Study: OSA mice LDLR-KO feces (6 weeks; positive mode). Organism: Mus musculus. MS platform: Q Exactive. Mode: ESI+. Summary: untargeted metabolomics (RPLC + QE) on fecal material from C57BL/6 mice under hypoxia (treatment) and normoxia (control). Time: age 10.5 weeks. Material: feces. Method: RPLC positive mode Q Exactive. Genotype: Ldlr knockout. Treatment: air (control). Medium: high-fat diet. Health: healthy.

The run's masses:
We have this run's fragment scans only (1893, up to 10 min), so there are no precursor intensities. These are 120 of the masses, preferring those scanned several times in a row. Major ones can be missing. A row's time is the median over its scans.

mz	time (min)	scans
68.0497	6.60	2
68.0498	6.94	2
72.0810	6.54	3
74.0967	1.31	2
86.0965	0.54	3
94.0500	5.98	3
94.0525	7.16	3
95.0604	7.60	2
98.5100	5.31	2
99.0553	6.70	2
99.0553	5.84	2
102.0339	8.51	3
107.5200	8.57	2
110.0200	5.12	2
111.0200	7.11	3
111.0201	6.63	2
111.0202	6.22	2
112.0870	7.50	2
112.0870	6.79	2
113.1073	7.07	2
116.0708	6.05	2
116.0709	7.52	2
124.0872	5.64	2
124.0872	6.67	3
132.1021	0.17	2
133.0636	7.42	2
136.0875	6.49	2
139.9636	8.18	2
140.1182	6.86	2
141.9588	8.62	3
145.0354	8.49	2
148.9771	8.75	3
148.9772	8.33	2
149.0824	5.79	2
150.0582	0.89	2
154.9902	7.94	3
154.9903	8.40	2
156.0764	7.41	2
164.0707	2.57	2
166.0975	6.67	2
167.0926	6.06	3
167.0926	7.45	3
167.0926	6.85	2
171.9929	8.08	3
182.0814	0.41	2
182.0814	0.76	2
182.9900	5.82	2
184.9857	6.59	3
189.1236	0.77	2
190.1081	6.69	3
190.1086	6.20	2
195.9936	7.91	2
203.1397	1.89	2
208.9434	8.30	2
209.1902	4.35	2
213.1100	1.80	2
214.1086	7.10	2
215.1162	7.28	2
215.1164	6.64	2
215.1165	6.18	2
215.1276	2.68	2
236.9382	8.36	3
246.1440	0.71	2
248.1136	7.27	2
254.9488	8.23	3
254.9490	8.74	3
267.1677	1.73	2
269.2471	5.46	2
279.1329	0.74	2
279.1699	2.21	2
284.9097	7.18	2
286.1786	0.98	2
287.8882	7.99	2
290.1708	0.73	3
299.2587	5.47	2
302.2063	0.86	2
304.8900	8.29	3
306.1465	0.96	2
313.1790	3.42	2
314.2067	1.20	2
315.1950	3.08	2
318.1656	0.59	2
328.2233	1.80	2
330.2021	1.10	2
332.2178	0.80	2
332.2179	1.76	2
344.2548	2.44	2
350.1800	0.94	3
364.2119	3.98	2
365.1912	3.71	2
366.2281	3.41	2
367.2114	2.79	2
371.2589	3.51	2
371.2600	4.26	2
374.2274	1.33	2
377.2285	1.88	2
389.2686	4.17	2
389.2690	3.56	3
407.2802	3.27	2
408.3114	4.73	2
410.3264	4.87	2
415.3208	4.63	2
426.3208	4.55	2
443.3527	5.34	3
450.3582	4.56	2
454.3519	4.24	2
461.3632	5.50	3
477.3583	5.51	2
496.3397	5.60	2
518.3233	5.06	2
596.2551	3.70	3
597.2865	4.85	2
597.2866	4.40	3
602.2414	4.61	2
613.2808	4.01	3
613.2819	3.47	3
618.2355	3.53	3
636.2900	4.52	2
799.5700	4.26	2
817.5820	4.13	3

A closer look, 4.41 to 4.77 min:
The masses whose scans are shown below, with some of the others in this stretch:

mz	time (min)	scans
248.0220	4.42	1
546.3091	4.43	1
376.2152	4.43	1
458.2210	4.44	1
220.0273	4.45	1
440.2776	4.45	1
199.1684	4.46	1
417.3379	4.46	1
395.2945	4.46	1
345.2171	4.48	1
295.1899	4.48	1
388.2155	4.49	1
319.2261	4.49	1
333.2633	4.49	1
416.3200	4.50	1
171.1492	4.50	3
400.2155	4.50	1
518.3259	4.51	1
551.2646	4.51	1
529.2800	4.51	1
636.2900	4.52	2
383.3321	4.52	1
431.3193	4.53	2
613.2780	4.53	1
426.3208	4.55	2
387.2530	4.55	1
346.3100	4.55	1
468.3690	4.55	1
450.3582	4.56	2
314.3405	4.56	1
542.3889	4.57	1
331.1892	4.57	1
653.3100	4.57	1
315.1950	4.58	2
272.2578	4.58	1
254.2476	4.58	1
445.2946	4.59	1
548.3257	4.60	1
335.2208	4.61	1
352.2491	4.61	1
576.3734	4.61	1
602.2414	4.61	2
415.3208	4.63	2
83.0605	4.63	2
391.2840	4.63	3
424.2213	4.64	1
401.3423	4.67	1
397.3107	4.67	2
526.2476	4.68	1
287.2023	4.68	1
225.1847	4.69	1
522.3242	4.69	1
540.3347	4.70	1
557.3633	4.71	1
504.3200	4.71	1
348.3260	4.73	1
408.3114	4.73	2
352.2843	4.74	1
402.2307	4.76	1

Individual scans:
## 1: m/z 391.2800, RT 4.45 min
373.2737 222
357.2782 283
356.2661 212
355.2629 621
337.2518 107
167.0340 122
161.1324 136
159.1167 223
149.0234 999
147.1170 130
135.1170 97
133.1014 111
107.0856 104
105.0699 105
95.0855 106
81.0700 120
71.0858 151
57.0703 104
Low-mass fragments fit 161.1324 C12H17+, 159.1167 C12H15+, 147.1170 C11H15+, 135.1170 C10H15+, 133.1014 C10H13+, 107.0856 C8H11+, 105.0699 C8H9+, 95.0855 C7H11+, 81.0700 C6H9+, 71.0858 C5H11+, 57.0703 C4H9+.

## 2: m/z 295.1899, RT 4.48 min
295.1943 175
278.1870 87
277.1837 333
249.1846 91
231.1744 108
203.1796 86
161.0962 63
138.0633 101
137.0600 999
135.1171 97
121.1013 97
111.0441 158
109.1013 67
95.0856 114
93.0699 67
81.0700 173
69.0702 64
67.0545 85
C17H27O4+; most likely C17H26O4 as [M+H]+. No structure assigned. Estimated probability 0.82.
Fragment ions: 67.0545 = C5H7+; 69.0702 = C5H9+; 81.0700 = C6H9+; 93.0699 = C7H9+; 95.0856 = C7H11+; 109.1013 = C8H13+; 111.0441 = C6H7O2+; 121.1013 = C9H13+; 135.1171 = C10H15+; 137.0600 = C8H9O2+; 161.0962 = C11H13O+; 203.1796 = C15H23+; 231.1744 = C16H23O+; 249.1846 = C16H25O2+

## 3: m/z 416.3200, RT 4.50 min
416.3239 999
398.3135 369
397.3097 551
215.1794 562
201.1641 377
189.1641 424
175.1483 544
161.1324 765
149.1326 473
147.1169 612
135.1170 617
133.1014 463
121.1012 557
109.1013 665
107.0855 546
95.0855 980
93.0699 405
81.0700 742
Tentative formulas, best first: C23H46NO3S+ 0.19. Low-mass fragments fit 161.1324 C12H17+, 149.1326 C11H17+, 147.1169 C11H15+, 135.1170 C10H15+, 133.1014 C10H13+, 121.1012 C9H13+, 109.1013 C8H13+, 107.0855 C8H11+, 95.0855 C7H11+, 93.0699 C7H9+, 81.0700 C6H9+.

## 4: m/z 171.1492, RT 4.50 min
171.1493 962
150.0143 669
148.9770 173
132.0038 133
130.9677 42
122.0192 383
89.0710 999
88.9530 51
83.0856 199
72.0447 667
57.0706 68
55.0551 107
Tentatively 3-Cyclohexyl-1,1-dimethylurea, CN(C)C(=O)NC1CCCCC1 (C9H18N2O, [M+H]+). Estimated probability 0.62.
Fragment ions: 55.0551 = C4H7+; 57.0706 = C4H9+; 72.0447 = C3H6NO+; 83.0856 = C6H11+; 89.0710 = C3H9N2O+; 171.1493 = precursor
Ranked candidates for C9H18N2O [M+H]+: 3-Cyclohexyl-1,1-dimethylurea, CN(C)C(=O)NC1CCCCC1, p=62%; not listed, p=38%

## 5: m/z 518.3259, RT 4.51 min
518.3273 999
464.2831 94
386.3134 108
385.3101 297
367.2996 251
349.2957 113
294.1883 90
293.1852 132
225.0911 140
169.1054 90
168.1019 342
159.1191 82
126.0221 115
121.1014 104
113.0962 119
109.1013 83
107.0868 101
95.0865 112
Tentative composition C30H48NO4S+. A better scan would help confirm this. Estimated probability 0.69.
Fragment ions: 95.0865 = C7H11+; 107.0868 = C8H11+; 109.1013 = C8H13+; 113.0962 = C7H13O+; 121.1014 = C9H13+; 126.0221 = C2H8NO3S+; 168.1019 = C9H14NO2+; 225.0911 = C15H13O2+; 294.1883 = C17H28NOS+; 349.2957 = C22H39NO2+•; 367.2996 = C26H39O+; 385.3101 = C26H41O2+; 464.2831 = C26H42NO4S+; 518.3273 = precursor

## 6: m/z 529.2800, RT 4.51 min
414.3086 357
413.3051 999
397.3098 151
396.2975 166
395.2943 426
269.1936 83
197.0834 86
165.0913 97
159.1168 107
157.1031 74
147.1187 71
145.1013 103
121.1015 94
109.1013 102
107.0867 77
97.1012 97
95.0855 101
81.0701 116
Composition C27H45O8S+; not identified further. Another ion of the same compound would help confirm this.

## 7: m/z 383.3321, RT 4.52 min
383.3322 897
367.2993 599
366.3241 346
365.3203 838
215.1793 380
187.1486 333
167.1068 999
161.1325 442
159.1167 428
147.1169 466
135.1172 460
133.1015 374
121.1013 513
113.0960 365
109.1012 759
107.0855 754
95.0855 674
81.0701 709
Composition C27H43O+; not identified further. Estimated probability 1.00. Likely class: Steroids and steroid derivatives.
Fragment ions: 81.0701 = C6H9+; 95.0855 = C7H11+; 107.0855 = C8H11+; 109.1012 = C8H13+; 113.0960 = C7H13O+; 121.1013 = C9H13+; 133.1015 = C10H13+; 135.1172 = C10H15+; 147.1169 = C11H15+; 159.1167 = C12H15+; 161.1325 = C12H17+; 187.1486 = C14H19+; 215.1793 = C16H23+; 365.3203 = C27H41+; 367.2993 = C26H39O+; 383.3322 = precursor

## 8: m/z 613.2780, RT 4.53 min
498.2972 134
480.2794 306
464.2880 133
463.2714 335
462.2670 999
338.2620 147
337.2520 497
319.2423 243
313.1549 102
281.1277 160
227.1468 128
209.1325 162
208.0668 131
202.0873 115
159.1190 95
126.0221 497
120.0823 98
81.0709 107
[M+NH4]+ of C26H45NO10S2; a weak lead is 3-Sulfocholyltaurine, CC(CCC(=O)NCCS(=O)(=O)O)C1CCC2C3C(O)CC4CC(OS(=O)(=O)O)CCC4(C)C3CC(O)C12C or something close to it. Estimated probability 0.52.
Fragment ions: 81.0709 = C6H9+; 126.0221 = C2H8NO3S+; 202.0873 = C12H12NO2+; 208.0668 = C10H12N2OS+•; 227.1468 = C13H23OS+; 281.1277 = C17H17N2O2+; 313.1549 = C18H21N2O3+; 462.2670 = C22H40NO9+
Ranked candidates for C26H45NO10S2 [M+NH4]+: 3-Sulfocholyltaurine, CC(CCC(=O)NCCS(=O)(=O)O)C1CCC2C3C(O)CC4CC(OS(=O)(=O)O)CCC4(C)C3CC(O)C12C, p=27%; CC(CCC(=O)NCCS(=O)(=O)O)C1CCC2C3C(OS(=O)(=O)O)CC4CC(O)CCC4(C)C3CC(O)C12C, p=14%; CC(CCC(=O)NCCS(=O)(=O)O)C1CCC2C3C(O)CC4CC(O)CCC4(C)C3CC(OS(=O)(=O)O)C12C (in silico), p=3%; not listed, p=56%

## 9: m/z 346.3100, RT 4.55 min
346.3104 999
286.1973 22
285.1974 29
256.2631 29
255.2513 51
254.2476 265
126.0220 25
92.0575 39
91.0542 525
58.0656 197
[M]+ of C23H40NO; a weak lead is CC(=O)CCCCCCCCCCCC[N+](C)(C)Cc1ccccc1 or something close to it. Estimated probability 0.70.
Fragment ions: 58.0656 = C3H8N+; 91.0542 = C7H7+; 254.2476 = C16H32NO+; 256.2631 = C16H34NO+; 346.3104 = precursor

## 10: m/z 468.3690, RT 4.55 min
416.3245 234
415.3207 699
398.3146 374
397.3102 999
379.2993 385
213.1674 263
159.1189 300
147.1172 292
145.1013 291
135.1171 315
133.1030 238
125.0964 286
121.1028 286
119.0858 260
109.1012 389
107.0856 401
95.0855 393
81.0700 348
[M+NH4]+ of C27H46O5, probably trihydroxycholestanoic acid, CC(CCCC(C)C1CCC2C3C(O)CC4CC(O)CCC4(C)C3CC(O)C12C)C(=O)O. Estimated probability 0.74. Likely class: Steroids and steroid derivatives.
Fragment ions: 81.0700 = C6H9+; 95.0855 = C7H11+; 107.0856 = C8H11+; 109.1012 = C8H13+; 119.0858 = C9H11+; 125.0964 = C8H13O+; 135.1171 = C10H15+; 145.1013 = C11H13+; 147.1172 = C11H15+; 379.2993 = C27H39O+; 397.3102 = C27H41O2+; 415.3207 = C27H43O3+
Ranked candidates for C27H46O5 [M+NH4]+: trihydroxycholestanoic acid, CC(CCCC(C)C1CCC2C3C(O)CC4CC(O)CCC4(C)C3CC(O)C12C)C(=O)O, p=74%; CC(CCCC(C)C1CC(O)C2C3C(O)CC4CC(O)CCC4(C)C3CCC12C)C(=O)O, p=3%; not listed, p=23%

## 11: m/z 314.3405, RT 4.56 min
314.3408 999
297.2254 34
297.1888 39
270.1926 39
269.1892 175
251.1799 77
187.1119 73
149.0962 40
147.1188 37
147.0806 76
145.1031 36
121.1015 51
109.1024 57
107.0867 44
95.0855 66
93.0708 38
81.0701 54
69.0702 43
Low-mass fragments fit 109.1024 C8H13+, 107.0867 C8H11+, 95.0855 C7H11+, 93.0708 C7H9+, 81.0701 C6H9+, 69.0702 C5H9+.

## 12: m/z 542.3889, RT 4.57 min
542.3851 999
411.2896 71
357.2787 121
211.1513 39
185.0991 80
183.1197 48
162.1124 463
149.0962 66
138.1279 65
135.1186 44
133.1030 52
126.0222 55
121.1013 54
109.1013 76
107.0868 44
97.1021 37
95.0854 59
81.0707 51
Low-mass fragments fit 138.1279 C9H16N+, 121.1013 C9H13+, 109.1013 C8H13+, 107.0868 C8H11+, 97.1021 C7H13+, 95.0854 C7H11+, 81.0707 C6H9+.

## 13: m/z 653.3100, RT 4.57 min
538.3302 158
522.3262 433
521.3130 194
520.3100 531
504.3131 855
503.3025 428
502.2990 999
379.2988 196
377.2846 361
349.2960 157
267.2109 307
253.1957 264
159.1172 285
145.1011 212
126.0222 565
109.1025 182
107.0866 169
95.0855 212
Low-mass fragments fit 159.1172 C12H15+, 145.1011 C11H13+, 107.0866 C8H11+, 95.0855 C7H11+.

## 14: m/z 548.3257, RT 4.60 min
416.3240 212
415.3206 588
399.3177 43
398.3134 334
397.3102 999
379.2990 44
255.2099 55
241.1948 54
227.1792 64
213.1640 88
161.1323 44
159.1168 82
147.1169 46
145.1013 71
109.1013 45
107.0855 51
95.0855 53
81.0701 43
C27H50NO8S+; most likely C27H46O8S as [M+NH4]+. No structure assigned.

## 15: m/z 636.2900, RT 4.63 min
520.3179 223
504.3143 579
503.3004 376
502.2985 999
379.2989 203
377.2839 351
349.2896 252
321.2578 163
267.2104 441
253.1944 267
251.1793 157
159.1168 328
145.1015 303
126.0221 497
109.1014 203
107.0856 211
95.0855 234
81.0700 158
Low-mass fragments fit 159.1168 C12H15+, 145.1015 C11H13+, 109.1014 C8H13+, 107.0856 C8H11+, 95.0855 C7H11+, 81.0700 C6H9+.

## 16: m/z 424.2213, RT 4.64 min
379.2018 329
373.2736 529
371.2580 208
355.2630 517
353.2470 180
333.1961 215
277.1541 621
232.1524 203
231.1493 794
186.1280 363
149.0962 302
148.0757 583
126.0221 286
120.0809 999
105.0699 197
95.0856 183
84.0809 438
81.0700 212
Composition C24H30N3O4+; not identified further. Estimated probability 0.91. Likely class: Carboxylic acids and derivatives. A better scan would help confirm this.
Fragment ions: 81.0700 = C6H9+; 84.0809 = C5H10N+; 95.0856 = C7H11+; 105.0699 = C8H9+; 120.0809 = C8H10N+; 148.0757 = C9H10NO+; 149.0962 = C10H13O+; 186.1280 = C13H16N+; 231.1493 = C14H19N2O+; 277.1541 = C15H21N2O3+; 333.1961 = C22H25N2O+; 379.2018 = C23H27N2O3+

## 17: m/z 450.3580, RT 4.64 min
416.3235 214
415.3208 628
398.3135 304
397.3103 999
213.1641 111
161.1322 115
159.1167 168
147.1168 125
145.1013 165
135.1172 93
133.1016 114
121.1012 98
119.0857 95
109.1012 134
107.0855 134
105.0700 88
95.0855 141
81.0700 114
C27H48NO4+; most likely C27H44O4 as [M+NH4]+. No structure assigned. Estimated probability 0.90.
Fragment ions: 81.0700 = C6H9+; 95.0855 = C7H11+; 105.0700 = C8H9+; 107.0855 = C8H11+; 109.1012 = C8H13+; 119.0857 = C9H11+; 121.1012 = C9H13+; 133.1016 = C10H13+; 135.1172 = C10H15+; 145.1013 = C11H13+; 147.1168 = C11H15+; 159.1167 = C12H15+; 161.1322 = C12H17+; 213.1641 = C16H21+; 397.3103 = C27H41O2+; 415.3208 = C27H43O3+
Ranked candidates for C27H44O4 [M+NH4]+: 3beta,7alpha-Dihydroxy-5-cholestenoate, CC(CCCC(C)C1CCC2C3C(O)C=C4CC(O)CCC4(C)C3CCC12C)C(=O)O, p=17%; CC(CCCC(C)C1CCC2C3=CCC4CC(O)CCC4(C)C3CC(O)C21C)C(=O)O (in silico), p=3%; not listed, p=80%

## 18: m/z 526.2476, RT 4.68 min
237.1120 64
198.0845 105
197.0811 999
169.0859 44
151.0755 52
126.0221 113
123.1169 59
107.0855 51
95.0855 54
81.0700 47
Low-mass fragments fit 123.1169 C9H15+, 107.0855 C8H11+, 95.0855 C7H11+.

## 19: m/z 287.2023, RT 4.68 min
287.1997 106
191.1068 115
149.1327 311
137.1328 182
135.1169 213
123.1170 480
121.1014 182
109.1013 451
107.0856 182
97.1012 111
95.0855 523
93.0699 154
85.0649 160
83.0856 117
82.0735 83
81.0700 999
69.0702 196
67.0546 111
Tentative composition C19H27O2+. A better scan would help confirm this. Estimated probability 0.83.
Fragment ions: 67.0546 = C5H7+; 69.0702 = C5H9+; 81.0700 = C6H9+; 83.0856 = C6H11+; 85.0649 = C5H9O+; 93.0699 = C7H9+; 95.0855 = C7H11+; 97.1012 = C7H13+; 107.0856 = C8H11+; 109.1013 = C8H13+; 121.1014 = C9H13+; 123.1170 = C9H15+; 135.1169 = C10H15+; 137.1328 = C10H17+; 149.1327 = C11H17+; 191.1068 = C12H15O2+; 287.1997 = precursor

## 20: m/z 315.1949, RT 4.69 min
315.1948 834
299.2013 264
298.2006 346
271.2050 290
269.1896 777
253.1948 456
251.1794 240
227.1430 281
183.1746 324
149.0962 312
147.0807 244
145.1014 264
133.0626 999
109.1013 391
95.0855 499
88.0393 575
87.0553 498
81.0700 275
Composition C20H27O3+; not identified further. Estimated probability 1.00.
Fragment ions: 81.0700 = C6H9+; 95.0855 = C7H11+; 109.1013 = C8H13+; 145.1014 = C11H13+; 147.0807 = C10H11O+; 149.0962 = C10H13O+; 183.1746 = C12H23O+; 227.1430 = C16H19O+; 251.1794 = C19H23+; 253.1948 = C19H25+; 269.1896 = C19H25O+; 271.2050 = C19H27O+; 315.1948 = precursor

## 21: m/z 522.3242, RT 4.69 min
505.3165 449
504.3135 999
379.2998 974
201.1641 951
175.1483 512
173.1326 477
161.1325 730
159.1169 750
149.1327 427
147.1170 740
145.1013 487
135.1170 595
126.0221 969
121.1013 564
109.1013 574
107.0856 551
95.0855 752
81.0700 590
Tentative composition C29H48NO5S+. Estimated probability 0.76.
Fragment ions: 81.0700 = C6H9+; 95.0855 = C7H11+; 107.0856 = C8H11+; 109.1013 = C8H13+; 121.1013 = C9H13+; 126.0221 = C2H8NO3S+; 135.1170 = C10H15+; 145.1013 = C11H13+; 147.1170 = C11H15+; 149.1327 = C11H17+; 159.1169 = C12H15+; 161.1325 = C12H17+; 173.1326 = C13H17+; 175.1483 = C13H19+; 201.1641 = C15H21+; 379.2998 = C27H39O+; 504.3135 = C29H46NO4S+

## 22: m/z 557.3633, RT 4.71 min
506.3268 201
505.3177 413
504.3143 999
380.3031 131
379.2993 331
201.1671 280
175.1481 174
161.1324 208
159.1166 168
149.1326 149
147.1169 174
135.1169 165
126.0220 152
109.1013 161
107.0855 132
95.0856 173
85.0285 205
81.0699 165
C29H53N2O6S+; most likely C29H49NO6S as [M+NH4]+. No structure assigned. Estimated probability 0.80.
Fragment ions: 81.0699 = C6H9+; 85.0285 = C4H5O2+; 95.0856 = C7H11+; 107.0855 = C8H11+; 109.1013 = C8H13+; 126.0220 = C2H8NO3S+; 135.1169 = C10H15+; 147.1169 = C11H15+; 149.1326 = C11H17+; 159.1166 = C12H15+; 161.1324 = C12H17+; 175.1481 = C13H19+; 201.1671 = C12H25S+; 504.3143 = C29H46NO4S+

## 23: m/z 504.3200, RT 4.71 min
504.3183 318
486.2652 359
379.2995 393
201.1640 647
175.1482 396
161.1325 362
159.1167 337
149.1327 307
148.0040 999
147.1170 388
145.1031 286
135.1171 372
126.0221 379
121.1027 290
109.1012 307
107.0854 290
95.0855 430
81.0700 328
Low-mass fragments fit 161.1325 C12H17+, 159.1167 C12H15+, 149.1327 C11H17+, 147.1170 C11H15+, 135.1171 C10H15+, 109.1012 C8H13+, 107.0854 C8H11+, 95.0855 C7H11+, 81.0700 C6H9+.

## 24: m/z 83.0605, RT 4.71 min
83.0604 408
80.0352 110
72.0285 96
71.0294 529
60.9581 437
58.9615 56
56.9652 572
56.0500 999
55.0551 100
Composition C4H7N2+; not identified further. A better scan would help confirm this. Some main peaks are unassigned, so the spectrum may be mixed.

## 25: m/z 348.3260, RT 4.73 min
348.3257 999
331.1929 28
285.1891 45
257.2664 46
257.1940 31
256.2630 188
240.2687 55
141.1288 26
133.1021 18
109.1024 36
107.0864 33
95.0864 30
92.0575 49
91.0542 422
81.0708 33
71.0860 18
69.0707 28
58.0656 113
C23H42NO+; most likely C23H42NO as [M]+. No structure assigned. Estimated probability 0.89. Likely class: Benzene and substituted derivatives.
Fragment ions: 58.0656 = C3H8N+; 69.0707 = C5H9+; 71.0860 = C5H11+; 81.0708 = C6H9+; 91.0542 = C7H7+; 95.0864 = C7H11+; 107.0864 = C8H11+; 109.1024 = C8H13+; 133.1021 = C10H13+; 240.2687 = C16H34N+; 256.2630 = C16H34NO+; 348.3257 = precursor
Ranked candidates for C23H42NO [M]+: CCCCCCCCCCCCC(O)C[N+](C)(C)Cc1ccccc1 (in silico), p=8%; CC(O)CCCCCCCCCCCC[N+](C)(C)Cc1ccccc1 (in silico), p=3%; not listed, p=89%

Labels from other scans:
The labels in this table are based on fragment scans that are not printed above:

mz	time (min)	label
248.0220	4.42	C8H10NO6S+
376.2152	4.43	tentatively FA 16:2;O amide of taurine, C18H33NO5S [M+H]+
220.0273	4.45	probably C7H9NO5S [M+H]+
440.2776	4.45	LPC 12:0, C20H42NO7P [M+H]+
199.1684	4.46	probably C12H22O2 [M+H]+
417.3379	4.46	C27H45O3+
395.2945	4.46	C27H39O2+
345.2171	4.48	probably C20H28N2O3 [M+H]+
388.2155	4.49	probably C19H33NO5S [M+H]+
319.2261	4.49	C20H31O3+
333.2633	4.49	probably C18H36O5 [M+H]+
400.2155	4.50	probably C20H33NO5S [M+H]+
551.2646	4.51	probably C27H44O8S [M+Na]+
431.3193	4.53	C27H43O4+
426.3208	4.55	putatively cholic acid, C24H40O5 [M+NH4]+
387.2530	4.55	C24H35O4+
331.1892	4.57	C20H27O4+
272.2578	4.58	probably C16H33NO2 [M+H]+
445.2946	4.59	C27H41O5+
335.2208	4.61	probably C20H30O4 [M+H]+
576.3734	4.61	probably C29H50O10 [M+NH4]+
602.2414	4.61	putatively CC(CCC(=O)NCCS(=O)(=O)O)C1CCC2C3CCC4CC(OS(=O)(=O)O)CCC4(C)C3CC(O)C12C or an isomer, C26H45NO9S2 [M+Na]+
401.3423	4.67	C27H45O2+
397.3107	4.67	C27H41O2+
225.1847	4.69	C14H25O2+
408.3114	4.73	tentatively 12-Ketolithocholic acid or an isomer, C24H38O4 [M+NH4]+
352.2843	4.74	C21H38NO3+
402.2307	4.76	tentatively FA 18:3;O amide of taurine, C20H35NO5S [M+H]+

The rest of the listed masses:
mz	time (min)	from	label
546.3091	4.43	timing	probably [M+NH4]+ of the molecule that gives 551.2646 (C27H44O8S)
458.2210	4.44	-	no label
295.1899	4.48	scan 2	probably C17H26O4 [M+H]+
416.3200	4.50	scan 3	no label
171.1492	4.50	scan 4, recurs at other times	tentatively 3-Cyclohexyl-1,1-dimethylurea, C9H18N2O [M+H]+ (perhaps background, or a peak's tail)
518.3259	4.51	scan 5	tentatively C30H48NO4S+
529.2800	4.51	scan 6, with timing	probably [M+H]+ of the molecule that gives 551.2646 (C27H44O8S)
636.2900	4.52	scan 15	no label
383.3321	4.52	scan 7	C27H43O+
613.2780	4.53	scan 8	tentatively 3-Sulfocholyltaurine or an isomer, C26H45NO10S2 [M+NH4]+
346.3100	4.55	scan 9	tentatively CC(=O)CCCCCCCCCCCC[N+](C)(C)Cc1ccccc1 or an isomer, C23H40NO [M]+, usually a lab contaminant
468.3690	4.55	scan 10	likely trihydroxycholestanoic acid, C27H46O5 [M+NH4]+
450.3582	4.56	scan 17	probably C27H44O4 [M+NH4]+
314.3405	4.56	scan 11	no label
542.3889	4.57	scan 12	no label
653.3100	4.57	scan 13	no label
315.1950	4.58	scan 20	C20H27O3+
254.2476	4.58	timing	probably [M+H-H2O]+ of the molecule that gives 272.2578 (C16H33NO2)
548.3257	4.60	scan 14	probably C27H46O8S [M+NH4]+
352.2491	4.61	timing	probably [M+NH4]+ of the molecule that gives 335.2208 (C20H30O4)
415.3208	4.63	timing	probably [M+H-2H2O]+ of the molecule that gives 468.3690 (likely trihydroxycholestanoic acid)
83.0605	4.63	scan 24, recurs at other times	probably C4H7N2+ (the spectrum may be mixed) (perhaps background, or a peak's tail)
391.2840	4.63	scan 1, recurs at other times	no label (perhaps background, or a peak's tail)
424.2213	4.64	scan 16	probably C24H30N3O4+
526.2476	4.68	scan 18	no label
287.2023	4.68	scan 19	tentatively C19H27O2+
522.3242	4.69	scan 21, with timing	probably [M+H-H2O]+ of the molecule that gives 557.3633 (C29H49NO6S)
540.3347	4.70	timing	probably [M+H]+ of the molecule that gives 557.3633 (C29H49NO6S)
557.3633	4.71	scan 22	probably C29H49NO6S [M+NH4]+
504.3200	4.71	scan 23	no label
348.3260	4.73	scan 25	probably C23H42NO [M]+

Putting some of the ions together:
- At 4.51 min, 3 masses probably come from one molecule, C27H44O8S: 551.2646 [M+Na]+, 529.2800 [M+H]+ and 546.3091 [M+NH4]+.
- At 4.55 min, 2 masses probably come from one molecule, likely trihydroxycholestanoic acid (C27H46O5): 468.3690 [M+NH4]+ and 415.3208 [M+H-2H2O]+.
- At 4.58 min, 2 masses probably come from one molecule, C16H33NO2: 272.2578 [M+H]+ and 254.2476 [M+H-H2O]+.
- At 4.61 min, 2 masses probably come from one molecule, C20H30O4: 335.2208 [M+H]+ and 352.2491 [M+NH4]+.
- At 4.71 min, 3 masses probably come from one molecule, C29H49NO6S: 557.3633 [M+NH4]+, 540.3347 [M+H]+ and 522.3242 [M+H-H2O]+.